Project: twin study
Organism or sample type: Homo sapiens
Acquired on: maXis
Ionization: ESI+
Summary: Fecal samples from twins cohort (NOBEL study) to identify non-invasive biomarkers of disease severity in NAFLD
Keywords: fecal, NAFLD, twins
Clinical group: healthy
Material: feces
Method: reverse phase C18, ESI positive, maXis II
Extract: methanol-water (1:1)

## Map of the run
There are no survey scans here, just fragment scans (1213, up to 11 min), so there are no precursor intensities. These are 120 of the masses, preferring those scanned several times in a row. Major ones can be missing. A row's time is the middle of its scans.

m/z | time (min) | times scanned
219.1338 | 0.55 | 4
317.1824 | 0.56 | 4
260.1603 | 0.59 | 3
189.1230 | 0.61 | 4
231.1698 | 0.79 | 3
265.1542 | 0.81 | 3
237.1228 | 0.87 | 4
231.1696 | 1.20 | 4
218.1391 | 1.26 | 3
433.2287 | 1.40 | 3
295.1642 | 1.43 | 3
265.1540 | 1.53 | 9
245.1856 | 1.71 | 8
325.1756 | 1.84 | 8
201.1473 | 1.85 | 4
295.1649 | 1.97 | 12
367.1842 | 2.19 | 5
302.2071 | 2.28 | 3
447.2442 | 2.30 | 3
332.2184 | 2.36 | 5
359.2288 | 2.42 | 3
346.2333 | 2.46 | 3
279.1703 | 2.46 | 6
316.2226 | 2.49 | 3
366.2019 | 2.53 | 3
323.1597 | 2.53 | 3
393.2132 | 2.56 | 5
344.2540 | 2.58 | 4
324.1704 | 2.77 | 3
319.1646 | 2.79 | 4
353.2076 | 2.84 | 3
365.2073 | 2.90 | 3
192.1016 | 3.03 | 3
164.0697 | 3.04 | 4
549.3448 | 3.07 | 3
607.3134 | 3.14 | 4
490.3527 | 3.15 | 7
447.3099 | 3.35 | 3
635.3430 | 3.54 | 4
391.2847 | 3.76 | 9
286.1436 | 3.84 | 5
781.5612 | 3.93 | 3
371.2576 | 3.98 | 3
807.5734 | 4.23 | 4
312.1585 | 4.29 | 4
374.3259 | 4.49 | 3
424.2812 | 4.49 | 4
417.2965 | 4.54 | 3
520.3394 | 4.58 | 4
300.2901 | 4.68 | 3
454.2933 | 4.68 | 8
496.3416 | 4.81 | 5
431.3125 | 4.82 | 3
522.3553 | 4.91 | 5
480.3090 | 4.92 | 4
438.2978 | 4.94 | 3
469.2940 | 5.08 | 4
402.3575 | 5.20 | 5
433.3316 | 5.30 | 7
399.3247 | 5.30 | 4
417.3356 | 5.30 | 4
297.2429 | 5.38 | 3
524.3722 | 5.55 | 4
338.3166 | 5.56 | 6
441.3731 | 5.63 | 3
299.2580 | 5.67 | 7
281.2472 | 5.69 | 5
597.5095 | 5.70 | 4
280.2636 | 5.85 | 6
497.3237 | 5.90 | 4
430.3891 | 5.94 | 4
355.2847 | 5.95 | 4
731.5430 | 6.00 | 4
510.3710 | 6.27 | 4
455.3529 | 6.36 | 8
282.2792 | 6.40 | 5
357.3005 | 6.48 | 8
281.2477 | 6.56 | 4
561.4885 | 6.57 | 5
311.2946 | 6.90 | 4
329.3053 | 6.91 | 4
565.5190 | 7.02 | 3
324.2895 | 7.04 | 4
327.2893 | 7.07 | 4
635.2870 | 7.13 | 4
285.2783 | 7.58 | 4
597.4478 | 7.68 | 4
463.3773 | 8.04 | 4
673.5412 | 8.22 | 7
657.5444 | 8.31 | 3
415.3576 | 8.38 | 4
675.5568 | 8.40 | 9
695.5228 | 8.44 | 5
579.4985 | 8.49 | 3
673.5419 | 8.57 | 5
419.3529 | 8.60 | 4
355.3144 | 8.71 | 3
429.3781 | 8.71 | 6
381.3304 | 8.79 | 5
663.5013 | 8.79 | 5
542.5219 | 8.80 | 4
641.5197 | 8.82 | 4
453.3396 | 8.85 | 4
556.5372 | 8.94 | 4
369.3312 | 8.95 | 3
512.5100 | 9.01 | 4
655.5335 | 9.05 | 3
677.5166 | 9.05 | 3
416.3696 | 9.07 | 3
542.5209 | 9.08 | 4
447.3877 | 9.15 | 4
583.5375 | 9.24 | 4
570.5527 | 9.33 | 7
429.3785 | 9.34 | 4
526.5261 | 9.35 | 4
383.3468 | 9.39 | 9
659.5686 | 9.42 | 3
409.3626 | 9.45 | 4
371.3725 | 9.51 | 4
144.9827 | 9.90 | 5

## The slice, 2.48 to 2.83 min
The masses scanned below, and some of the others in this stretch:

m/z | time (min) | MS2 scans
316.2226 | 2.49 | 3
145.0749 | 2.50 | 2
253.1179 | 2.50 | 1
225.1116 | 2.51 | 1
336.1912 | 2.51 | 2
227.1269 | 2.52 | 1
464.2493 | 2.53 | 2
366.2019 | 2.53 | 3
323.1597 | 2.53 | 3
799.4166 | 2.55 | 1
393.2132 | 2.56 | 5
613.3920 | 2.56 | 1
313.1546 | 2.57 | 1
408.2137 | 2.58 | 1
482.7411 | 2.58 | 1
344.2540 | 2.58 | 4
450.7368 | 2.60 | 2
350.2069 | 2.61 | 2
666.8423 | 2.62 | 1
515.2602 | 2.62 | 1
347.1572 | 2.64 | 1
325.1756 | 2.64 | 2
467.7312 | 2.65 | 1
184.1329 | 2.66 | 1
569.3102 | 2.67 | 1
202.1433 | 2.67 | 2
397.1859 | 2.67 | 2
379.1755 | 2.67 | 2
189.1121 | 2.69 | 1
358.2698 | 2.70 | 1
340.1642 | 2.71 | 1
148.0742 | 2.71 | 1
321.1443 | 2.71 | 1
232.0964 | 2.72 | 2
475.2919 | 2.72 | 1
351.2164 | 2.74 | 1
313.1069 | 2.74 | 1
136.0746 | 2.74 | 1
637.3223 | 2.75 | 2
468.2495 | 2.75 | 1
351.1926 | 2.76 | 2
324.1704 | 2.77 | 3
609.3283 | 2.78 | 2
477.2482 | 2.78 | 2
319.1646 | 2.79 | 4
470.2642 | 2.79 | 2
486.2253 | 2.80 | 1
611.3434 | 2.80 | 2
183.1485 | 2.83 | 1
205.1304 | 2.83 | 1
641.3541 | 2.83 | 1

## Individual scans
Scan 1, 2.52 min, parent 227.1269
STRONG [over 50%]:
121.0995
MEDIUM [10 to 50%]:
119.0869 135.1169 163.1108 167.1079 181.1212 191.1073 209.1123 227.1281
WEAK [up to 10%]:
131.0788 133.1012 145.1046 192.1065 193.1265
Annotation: Composition C12H19O4+; not identified further. This scan alone may not settle the call.

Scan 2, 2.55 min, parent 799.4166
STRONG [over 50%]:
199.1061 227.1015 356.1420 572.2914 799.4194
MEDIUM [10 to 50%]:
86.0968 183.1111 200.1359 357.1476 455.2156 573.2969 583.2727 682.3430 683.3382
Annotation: Low-mass fragments fit 86.0968 C5H12N+. Possible markers: 86.0968 (leucine or isoleucine immonium). No formula scored well. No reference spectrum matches.

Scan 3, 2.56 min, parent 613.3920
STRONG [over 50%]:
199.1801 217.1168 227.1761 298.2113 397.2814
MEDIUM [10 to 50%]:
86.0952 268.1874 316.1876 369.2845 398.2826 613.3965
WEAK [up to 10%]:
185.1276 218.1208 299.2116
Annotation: Ion C29H53N6O8+, likely [M+H]+ of C29H52N6O8; structure open. Confidence 0.94. Class: Polypeptides.
Peaks: 86.0952 C5H12N+ | 185.1276 C9H17N2O2+ | 199.1801 C11H23N2O+ | 217.1168 C9H17N2O4+ | 268.1874 C13H24N4O2+• | 298.2113 C15H28N3O3+ | 299.2116 C19H27N2O+ | 369.2845 C19H37N4O3+ | 397.2814 C22H39NO5+•

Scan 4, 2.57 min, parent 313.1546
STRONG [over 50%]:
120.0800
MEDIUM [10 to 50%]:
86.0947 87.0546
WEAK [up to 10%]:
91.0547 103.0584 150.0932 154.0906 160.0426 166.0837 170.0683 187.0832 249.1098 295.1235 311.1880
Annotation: Ion C18H21N2O3+, likely [M+H]+ of C18H20N2O3; structure open. Confidence 1.00. Class: Carboxylic acids and derivatives.
Candidates for C18H20N2O3 [M+H]+, with the chance of each: 36% Phe-Phe, NC(Cc1ccccc1)C(=O)NC(Cc1ccccc1)C(=O)O | 64% other
Peaks: 87.0546 C3H7N2O+ | 91.0547 C7H7+ | 120.0800 C8H10N+

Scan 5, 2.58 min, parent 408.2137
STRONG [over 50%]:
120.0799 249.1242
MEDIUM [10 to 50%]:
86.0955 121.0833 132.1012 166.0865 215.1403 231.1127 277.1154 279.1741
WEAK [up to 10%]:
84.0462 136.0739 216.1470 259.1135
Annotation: Ion C20H30N3O6+, likely [M+H]+ of C20H29N3O6; structure open. Confidence 0.95.
Candidates for C20H29N3O6 [M+H]+, with the chance of each: 46% Glu-Phe-Leu, CC(C)CC(NC(=O)C(Cc1ccccc1)NC(=O)C(N)CCC(=O)O)C(=O)O | 13% Glu-Phe-Ile, CCC(C)C(NC(=O)C(Cc1ccccc1)NC(=O)C(N)CCC(=O)O)C(=O)O | 41% other
Peaks: 86.0955 C5H12N+ | 120.0799 C8H10N+ | 132.1012 C6H14NO2+ | 215.1403 C13H17N3+• | 231.1127 C13H15N2O2+ | 277.1154 C14H17N2O4+

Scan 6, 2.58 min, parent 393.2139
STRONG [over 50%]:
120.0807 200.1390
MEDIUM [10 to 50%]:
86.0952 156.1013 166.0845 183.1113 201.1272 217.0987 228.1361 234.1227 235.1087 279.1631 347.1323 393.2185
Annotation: Best ion formula, uncertain: C19H29N4O5+. Confidence 0.58.
Candidates for C19H28N4O5 [M+H]+, with the chance of each: 5% Asn-Ile-Phe, CCC(C)C(NC(=O)C(N)CC(N)=O)C(=O)NC(Cc1ccccc1)C(=O)O | 4% Leu-Asn-Phe, CC(C)CC(N)C(=O)NC(CC(N)=O)C(=O)NC(Cc1ccccc1)C(=O)O | 3% Ile-Asn-Phe, CCC(C)C(N)C(=O)NC(CC(N)=O)C(=O)NC(Cc1ccccc1)C(=O)O | 88% other
Peaks: 86.0952 C5H12N+ | 120.0807 C8H10N+ | 156.1013 C8H14NO2+ | 183.1113 C9H15N2O2+ | 200.1390 C9H18N3O2+ | 201.1272 C14H17O+ | 234.1227 C12H16N3O2+

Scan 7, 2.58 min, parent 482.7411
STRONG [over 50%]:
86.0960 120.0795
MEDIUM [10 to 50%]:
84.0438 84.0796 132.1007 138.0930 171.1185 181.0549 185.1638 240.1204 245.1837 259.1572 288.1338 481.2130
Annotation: Low-mass fragments fit 120.0795 C8H10N+, 86.0960 C5H12N+, 84.0796 C5H10N+, 84.0438 C4H6NO+. Possible markers: 120.0795 (phenylalanine immonium), 86.0960 (leucine or isoleucine immonium), 84.0796 (lysine or pipecolate immonium). No formula scored well. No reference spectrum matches.

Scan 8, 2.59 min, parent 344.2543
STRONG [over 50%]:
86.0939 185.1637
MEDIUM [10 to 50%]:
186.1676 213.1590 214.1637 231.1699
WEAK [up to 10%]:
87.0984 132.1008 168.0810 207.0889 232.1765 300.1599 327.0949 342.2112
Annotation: Best ion formula, uncertain: C17H34N3O4+. This scan alone may not settle the call. Confidence 0.88.
Candidates for C17H33N3O4 [M+H]+, with the chance of each: 6% Val-Ile-Ile, CCC(C)C(NC(=O)C(NC(=O)C(N)C(C)C)C(C)CC)C(=O)O | 6% Leu-Val-Ile, CCC(C)C(NC(=O)C(NC(=O)C(N)CC(C)C)C(C)C)C(=O)O | 4% Ile-Val-Ile, CCC(C)C(N)C(=O)NC(C(=O)NC(C(=O)O)C(C)CC)C(C)C | 4% Val-Ile-Leu, CCC(C)C(NC(=O)C(N)C(C)C)C(=O)NC(CC(C)C)C(=O)O | 3% Ile-Val-Leu, CCC(C)C(N)C(=O)NC(C(=O)NC(CC(C)C)C(=O)O)C(C)C | 77% other
Peaks: 132.1008 C6H14NO2+ | 185.1637 C10H21N2O+ | 213.1590 C11H21N2O2+ | 231.1699 C11H23N2O3+

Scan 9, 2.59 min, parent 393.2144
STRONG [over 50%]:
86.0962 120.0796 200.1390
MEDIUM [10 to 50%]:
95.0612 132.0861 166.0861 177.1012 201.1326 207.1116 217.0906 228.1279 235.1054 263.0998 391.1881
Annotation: Best ion formula, uncertain: C19H29N4O5+. This scan alone may not settle the call. Confidence 0.70.
Candidates for C19H28N4O5 [M+H]+, with the chance of each: 5% Asn-Ile-Phe, CCC(C)C(NC(=O)C(N)CC(N)=O)C(=O)NC(Cc1ccccc1)C(=O)O | 5% Asn-Leu-Phe, CC(C)CC(NC(=O)C(N)CC(N)=O)C(=O)NC(Cc1ccccc1)C(=O)O | 4% Leu-Asn-Phe, CC(C)CC(N)C(=O)NC(CC(N)=O)C(=O)NC(Cc1ccccc1)C(=O)O | 3% Ile-Asn-Phe, CCC(C)C(N)C(=O)NC(CC(N)=O)C(=O)NC(Cc1ccccc1)C(=O)O | 83% other
Peaks: 86.0962 C5H12N+ | 120.0796 C8H10N+ | 166.0861 C9H12NO2+ | 177.1012 C10H13N2O+ | 200.1390 C9H18N3O2+ | 201.1326 C8H17N4O2+ | 207.1116 C11H15N2O2+ | 235.1054 C12H15N2O3+ | 263.0998 C13H15N2O4+

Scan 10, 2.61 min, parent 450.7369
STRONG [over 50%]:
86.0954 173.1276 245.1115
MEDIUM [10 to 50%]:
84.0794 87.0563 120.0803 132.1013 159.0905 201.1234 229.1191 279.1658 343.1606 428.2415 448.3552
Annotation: Low-mass fragments fit 159.0905 C10H11N2+, 120.0803 C8H10N+, 86.0954 C5H12N+, 84.0794 C5H10N+. Possible markers: 120.0803 (phenylalanine immonium), 86.0954 (leucine or isoleucine immonium). No formula scored well. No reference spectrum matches.

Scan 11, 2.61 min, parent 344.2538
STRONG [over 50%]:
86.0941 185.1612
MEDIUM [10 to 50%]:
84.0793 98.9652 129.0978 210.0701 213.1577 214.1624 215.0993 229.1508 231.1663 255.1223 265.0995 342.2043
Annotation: Best ion formula, uncertain: C17H34N3O4+. This scan alone may not settle the call. Much of the strong signal is not assigned to this ion.

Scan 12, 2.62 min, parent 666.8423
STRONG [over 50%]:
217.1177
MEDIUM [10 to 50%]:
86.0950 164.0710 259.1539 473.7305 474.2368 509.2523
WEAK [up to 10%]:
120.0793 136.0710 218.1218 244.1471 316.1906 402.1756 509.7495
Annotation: Low-mass fragments fit 120.0793 C8H10N+. No formula scored well. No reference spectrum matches.

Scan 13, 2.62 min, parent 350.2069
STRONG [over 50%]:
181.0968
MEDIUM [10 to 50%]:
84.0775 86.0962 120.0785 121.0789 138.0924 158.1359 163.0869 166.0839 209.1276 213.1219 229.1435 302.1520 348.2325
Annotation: Best ion formula, uncertain: C18H28N3O4+. Confidence 0.55.
Candidates for C18H27N3O4 [M+H]+, with the chance of each: 5% Leu-Ala-Phe, CC(C)CC(N)C(=O)NC(C)C(=O)NC(Cc1ccccc1)C(=O)O | 4% Ala-Leu-Phe, CC(C)CC(NC(=O)C(C)N)C(=O)NC(Cc1ccccc1)C(=O)O | 3% Ala-Ile-Phe, CCC(C)C(NC(=O)C(C)N)C(=O)NC(Cc1ccccc1)C(=O)O | 88% other
Peaks: 86.0962 C5H12N+ | 181.0968 C9H13N2O2+ | 209.1276 C11H17N2O2+ | 213.1219 C10H17N2O3+ | 229.1435 C12H21O4+

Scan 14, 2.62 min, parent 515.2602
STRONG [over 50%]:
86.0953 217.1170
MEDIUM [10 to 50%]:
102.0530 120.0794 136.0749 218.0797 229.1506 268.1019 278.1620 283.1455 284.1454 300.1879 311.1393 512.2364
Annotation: Low-mass fragments fit 120.0794 C8H10N+, 86.0953 C5H12N+. Possible markers: 120.0794 (phenylalanine immonium), 86.0953 (leucine or isoleucine immonium). No formula scored well. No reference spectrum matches.

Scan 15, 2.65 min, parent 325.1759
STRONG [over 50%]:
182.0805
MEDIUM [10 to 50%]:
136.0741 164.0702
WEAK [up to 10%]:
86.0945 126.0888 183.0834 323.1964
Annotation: Best ion formula, uncertain: C16H25N2O5+. This scan alone may not settle the call. Confidence 0.71.
Peaks: 136.0741 C8H10NO+ | 164.0702 C9H10NO2+ | 182.0805 C9H12NO3+

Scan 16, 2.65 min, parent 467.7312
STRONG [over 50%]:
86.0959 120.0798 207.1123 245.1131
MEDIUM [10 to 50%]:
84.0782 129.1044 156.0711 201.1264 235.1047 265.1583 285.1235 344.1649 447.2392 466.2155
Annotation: Low-mass fragments fit 120.0798 C8H10N+, 86.0959 C5H12N+. Possible markers: 120.0798 (phenylalanine immonium), 86.0959 (leucine or isoleucine immonium). No formula scored well. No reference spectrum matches.

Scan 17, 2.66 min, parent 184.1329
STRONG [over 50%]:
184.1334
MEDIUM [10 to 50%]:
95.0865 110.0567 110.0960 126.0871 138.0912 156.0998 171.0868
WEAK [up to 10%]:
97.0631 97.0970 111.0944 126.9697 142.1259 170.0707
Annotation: Composition C10H18NO2+; not identified further.

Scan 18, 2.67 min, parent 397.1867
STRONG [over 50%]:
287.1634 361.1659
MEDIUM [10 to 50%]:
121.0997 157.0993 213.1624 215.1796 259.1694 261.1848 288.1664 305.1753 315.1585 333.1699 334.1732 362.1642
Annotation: Ion C20H29O8+, likely [M+H]+ of C20H28O8; structure open. Confidence 0.91.
Peaks: 121.0997 C9H13+ | 213.1624 C16H21+ | 215.1796 C16H23+ | 259.1694 C17H23O2+ | 261.1848 C17H25O2+ | 287.1634 C18H23O3+ | 315.1585 C19H23O4+ | 333.1699 C19H25O5+ (loss of CH2O2 + H2O)

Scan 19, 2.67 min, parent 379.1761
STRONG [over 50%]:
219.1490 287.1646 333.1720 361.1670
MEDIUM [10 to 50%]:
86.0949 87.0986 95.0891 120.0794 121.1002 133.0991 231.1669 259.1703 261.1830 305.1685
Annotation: Low-mass fragments fit 121.1002 C9H13+, 120.0794 C8H10N+. Possible markers: 120.0794 (phenylalanine immonium). No formula scored well. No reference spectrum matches.

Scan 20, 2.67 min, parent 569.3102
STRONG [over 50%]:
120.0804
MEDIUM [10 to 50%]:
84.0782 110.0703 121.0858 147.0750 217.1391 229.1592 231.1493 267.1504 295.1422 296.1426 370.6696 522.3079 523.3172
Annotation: Low-mass fragments fit 147.0750 C5H11N2O3+, 120.0804 C8H10N+, 110.0703 C5H8N3+. Possible markers: 120.0804 (phenylalanine immonium), 110.0703 (histidine immonium). No formula scored well. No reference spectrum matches.

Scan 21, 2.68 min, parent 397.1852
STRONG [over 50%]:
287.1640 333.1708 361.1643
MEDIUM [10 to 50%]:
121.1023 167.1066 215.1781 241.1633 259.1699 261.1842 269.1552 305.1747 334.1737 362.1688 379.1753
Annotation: Ion C20H29O8+, likely [M+H]+ of C20H28O8; structure open. Confidence 0.92.
Peaks: 167.1066 C10H15O2+ | 215.1781 C16H23+ | 261.1842 C17H25O2+ | 287.1640 C18H23O3+ | 305.1747 C18H25O4+ (loss of C2H4O4) | 361.1643 C20H25O6+ (loss of 2 H2O) | 379.1753 C20H27O7+ (loss of H2O)

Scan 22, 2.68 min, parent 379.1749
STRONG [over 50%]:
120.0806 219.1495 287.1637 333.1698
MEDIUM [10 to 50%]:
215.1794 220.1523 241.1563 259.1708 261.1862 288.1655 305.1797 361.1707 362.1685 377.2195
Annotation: Low-mass fragments fit 120.0806 C8H10N+. Possible markers: 120.0806 (phenylalanine immonium). No formula scored well. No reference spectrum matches.

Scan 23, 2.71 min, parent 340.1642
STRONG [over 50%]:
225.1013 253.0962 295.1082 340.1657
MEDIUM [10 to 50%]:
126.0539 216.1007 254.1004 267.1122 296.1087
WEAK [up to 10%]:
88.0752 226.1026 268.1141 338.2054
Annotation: Best ion formula, uncertain: C19H22N3O3+. Confidence 0.59.
Peaks: 126.0539 C6H8NO2+ | 216.1007 C13H14NO2+ | 225.1013 C14H13N2O+ | 253.0962 C15H13N2O2+ (loss of C4H9NO) | 267.1122 C16H15N2O2+ (loss of C3H7NO) | 340.1657 C19H22N3O3+ (precursor)

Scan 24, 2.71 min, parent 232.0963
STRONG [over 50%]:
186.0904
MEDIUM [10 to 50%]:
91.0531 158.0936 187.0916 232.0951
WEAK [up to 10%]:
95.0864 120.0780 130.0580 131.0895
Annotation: Ion C13H14NO3+, likely [M+H]+ of C13H13NO3; structure open. Confidence 0.86.
Peaks: 91.0531 C7H7+ | 186.0904 C12H12NO+ (loss of CH2O2) | 232.0951 C13H14NO3+ (precursor)

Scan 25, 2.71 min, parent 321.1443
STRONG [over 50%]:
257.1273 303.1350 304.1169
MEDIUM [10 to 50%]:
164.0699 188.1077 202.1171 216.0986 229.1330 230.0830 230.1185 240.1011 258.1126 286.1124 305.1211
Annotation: Composition C16H21N2O5+; not identified further. Confidence 1.00.
Peaks: 164.0699 C9H10NO2+ | 229.1330 C14H17N2O+ (loss of C2H4O4) | 230.0830 C16H10N2+• | 240.1011 C15H14NO2+ | 257.1273 C15H17N2O2+ (loss of CH2O2 + H2O) | 258.1126 C15H16NO3+ (loss of CH5NO2) | 304.1169 C16H18NO5+ (loss of NH3)

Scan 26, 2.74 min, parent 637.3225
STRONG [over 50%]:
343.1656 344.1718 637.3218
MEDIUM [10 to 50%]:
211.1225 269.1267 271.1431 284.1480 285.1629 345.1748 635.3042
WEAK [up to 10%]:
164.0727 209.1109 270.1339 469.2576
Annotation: Ion C34H45N4O8+, likely [2M+H]+ of C17H22N2O4; structure open. This ion alone may not settle the call. Confidence 0.77.
Peaks: 209.1109 C7H17N2O5+ | 211.1225 C14H15N2+ | 269.1267 C16H17N2O2+ | 271.1431 C16H19N2O2+ | 284.1480 C14H22NO5+ | 344.1718 C19H24N2O4+• | 637.3218 C34H45N4O8+ (precursor)

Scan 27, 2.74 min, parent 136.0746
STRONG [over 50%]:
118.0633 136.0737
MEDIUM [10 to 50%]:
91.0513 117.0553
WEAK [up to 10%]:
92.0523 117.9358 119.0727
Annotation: Best ion formula, uncertain: C8H10NO+. The call may need more than this one scan.

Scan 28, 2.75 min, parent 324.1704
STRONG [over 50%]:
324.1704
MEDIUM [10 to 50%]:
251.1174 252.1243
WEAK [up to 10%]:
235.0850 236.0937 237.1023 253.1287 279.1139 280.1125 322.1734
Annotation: [M+H]+ of C19H21N3O2; a weak lead is COc1ccc(-c2nc3ccc(C)cn3c2CC(=O)N(C)C)cc1 or something close to it. Confidence 0.52. Class: Azoles.
Candidates for C19H21N3O2 [M+H]+, with the chance of each: 13% COc1ccc(-c2nc3ccc(C)cn3c2CC(=O)N(C)C)cc1 | 6% Cc1ccc(-c2[nH]c3cc(=O)c(C)cn3c2CC(=O)N(C)C)cc1 | 5% Cc1ccc(-c2nc3c(O)cc(C)cn3c2CC(=O)N(C)C)cc1 | 76% other
Peaks: 235.0850 C15H11N2O+ (loss of C4H11NO) | 237.1023 C15H13N2O+ (loss of C4H9NO) | 251.1174 C16H15N2O+ (loss of C3H7NO) | 252.1243 C16H16N2O+• | 324.1704 C19H22N3O2+ (precursor)

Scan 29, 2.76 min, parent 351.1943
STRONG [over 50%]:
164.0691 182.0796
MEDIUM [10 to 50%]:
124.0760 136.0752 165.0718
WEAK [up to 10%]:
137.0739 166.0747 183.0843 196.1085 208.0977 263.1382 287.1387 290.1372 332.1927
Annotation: Low-mass fragments fit 136.0752 C8H10NO+, 124.0760 C7H10NO+. Possible markers: 136.0752 (tyrosine immonium). No formula scored well. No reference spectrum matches.

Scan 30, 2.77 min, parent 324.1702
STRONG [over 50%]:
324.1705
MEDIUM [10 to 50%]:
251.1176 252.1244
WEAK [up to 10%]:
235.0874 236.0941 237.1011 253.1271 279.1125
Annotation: [M+H]+ of C19H21N3O2; a weak lead is COc1ccc(-c2nc3ccc(C)cn3c2CC(=O)N(C)C)cc1 or something close to it. Confidence 0.52. Class: Azoles.
Candidates for C19H21N3O2 [M+H]+, with the chance of each: 13% COc1ccc(-c2nc3ccc(C)cn3c2CC(=O)N(C)C)cc1 | 6% Cc1ccc(-c2[nH]c3cc(=O)c(C)cn3c2CC(=O)N(C)C)cc1 | 5% Cc1ccc(-c2nc3c(O)cc(C)cn3c2CC(=O)N(C)C)cc1 | 76% other
Peaks: 237.1011 C15H13N2O+ (loss of C4H9NO) | 251.1176 C16H15N2O+ (loss of C3H7NO) | 252.1244 C16H16N2O+• | 279.1125 C17H15N2O2+ (loss of C2H7N) | 324.1705 C19H22N3O2+ (precursor)

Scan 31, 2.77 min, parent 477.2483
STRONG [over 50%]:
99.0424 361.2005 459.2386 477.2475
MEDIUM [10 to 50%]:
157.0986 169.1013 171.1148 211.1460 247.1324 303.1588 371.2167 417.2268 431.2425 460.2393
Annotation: Best ion formula, uncertain: C26H37O8+. This scan alone may not settle the call.

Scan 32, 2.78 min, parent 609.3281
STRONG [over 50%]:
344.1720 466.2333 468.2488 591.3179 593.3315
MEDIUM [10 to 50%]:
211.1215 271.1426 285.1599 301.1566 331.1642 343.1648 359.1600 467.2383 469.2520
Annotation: Ion C33H45N4O7+, likely [M+H]+ of C33H44N4O7; structure open. Confidence 0.92. Class: Tetrapyrroles and derivatives.
Peaks: 211.1215 C14H15N2+ | 271.1426 C16H19N2O2+ | 285.1599 C17H21N2O2+ | 301.1566 C22H21O+ | 331.1642 C18H23N2O4+ | 343.1648 C19H23N2O4+ | 359.1600 C19H23N2O5+ | 467.2383 C28H35O6+ | 591.3179 C33H43N4O6+ (loss of H2O)

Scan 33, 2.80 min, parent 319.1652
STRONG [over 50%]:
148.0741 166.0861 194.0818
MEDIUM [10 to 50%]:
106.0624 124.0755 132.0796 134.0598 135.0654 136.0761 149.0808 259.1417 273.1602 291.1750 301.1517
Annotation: Ion C17H23N2O4+, likely [M+H]+ of C17H22N2O4; structure open. Confidence 0.83.
Peaks: 124.0755 C7H10NO+ | 132.0796 C9H10N+ | 134.0598 C8H8NO+ | 148.0741 C9H10NO+ | 149.0808 C6H13O4+ | 166.0861 C9H12NO2+ | 259.1417 C15H19N2O2+ (loss of C2H4O2) | 301.1517 C17H21N2O3+ (loss of H2O)

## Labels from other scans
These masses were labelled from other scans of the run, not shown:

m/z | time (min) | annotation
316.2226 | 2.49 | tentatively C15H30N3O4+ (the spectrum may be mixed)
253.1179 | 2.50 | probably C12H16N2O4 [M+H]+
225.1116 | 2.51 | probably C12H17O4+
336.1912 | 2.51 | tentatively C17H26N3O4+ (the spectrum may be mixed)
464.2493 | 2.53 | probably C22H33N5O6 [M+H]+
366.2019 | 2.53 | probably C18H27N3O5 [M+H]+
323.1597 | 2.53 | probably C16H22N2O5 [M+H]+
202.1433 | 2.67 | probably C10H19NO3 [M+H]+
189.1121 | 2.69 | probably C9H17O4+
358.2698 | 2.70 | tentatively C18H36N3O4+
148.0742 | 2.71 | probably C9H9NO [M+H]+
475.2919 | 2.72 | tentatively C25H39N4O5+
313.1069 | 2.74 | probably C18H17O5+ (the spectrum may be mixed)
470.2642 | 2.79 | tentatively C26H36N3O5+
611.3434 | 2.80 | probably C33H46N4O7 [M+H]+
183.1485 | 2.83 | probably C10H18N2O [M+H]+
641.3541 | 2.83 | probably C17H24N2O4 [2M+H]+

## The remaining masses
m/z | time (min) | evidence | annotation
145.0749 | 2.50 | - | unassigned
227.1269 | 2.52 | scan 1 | probably C12H19O4+
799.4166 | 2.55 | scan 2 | unassigned
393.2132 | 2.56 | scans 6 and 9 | tentatively C19H29N4O5+
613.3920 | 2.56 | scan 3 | probably C29H52N6O8 [M+H]+
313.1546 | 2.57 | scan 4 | probably C18H20N2O3 [M+H]+
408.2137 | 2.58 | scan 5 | probably C20H29N3O6 [M+H]+
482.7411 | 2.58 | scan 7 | unassigned
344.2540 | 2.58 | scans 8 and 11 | tentatively C17H34N3O4+
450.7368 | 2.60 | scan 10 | unassigned
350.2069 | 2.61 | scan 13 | tentatively C18H28N3O4+
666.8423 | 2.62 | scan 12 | unassigned
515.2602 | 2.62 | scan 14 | unassigned
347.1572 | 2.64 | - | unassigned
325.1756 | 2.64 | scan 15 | tentatively C16H25N2O5+
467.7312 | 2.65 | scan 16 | unassigned
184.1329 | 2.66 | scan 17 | probably C10H18NO2+
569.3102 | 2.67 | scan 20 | unassigned
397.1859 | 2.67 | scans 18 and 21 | probably C20H28O8 [M+H]+
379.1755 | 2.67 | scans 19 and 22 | unassigned
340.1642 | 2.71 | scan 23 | tentatively C19H22N3O3+
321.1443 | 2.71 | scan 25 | C16H21N2O5+
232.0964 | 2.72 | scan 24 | probably C13H13NO3 [M+H]+
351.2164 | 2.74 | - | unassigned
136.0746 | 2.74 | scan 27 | tentatively C8H10NO+
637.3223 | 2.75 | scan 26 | probably C17H22N2O4 [2M+H]+
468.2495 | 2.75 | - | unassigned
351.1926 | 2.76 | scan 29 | unassigned
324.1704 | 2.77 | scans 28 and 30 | tentatively COc1ccc(-c2nc3ccc(C)cn3c2CC(=O)N(C)C)cc1 or an isomer, C19H21N3O2 [M+H]+
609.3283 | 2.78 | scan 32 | probably C33H44N4O7 [M+H]+
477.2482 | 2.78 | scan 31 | tentatively C26H37O8+
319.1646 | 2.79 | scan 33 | probably C17H22N2O4 [M+H]+
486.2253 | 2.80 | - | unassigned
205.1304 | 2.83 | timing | probably [M+Na]+ of the molecule that gives 183.1485 (C10H18N2O)

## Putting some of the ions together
- At 2.83 min, 2 masses probably come from one molecule, C10H18N2O: 183.1485 [M+H]+ and 205.1304 [M+Na]+.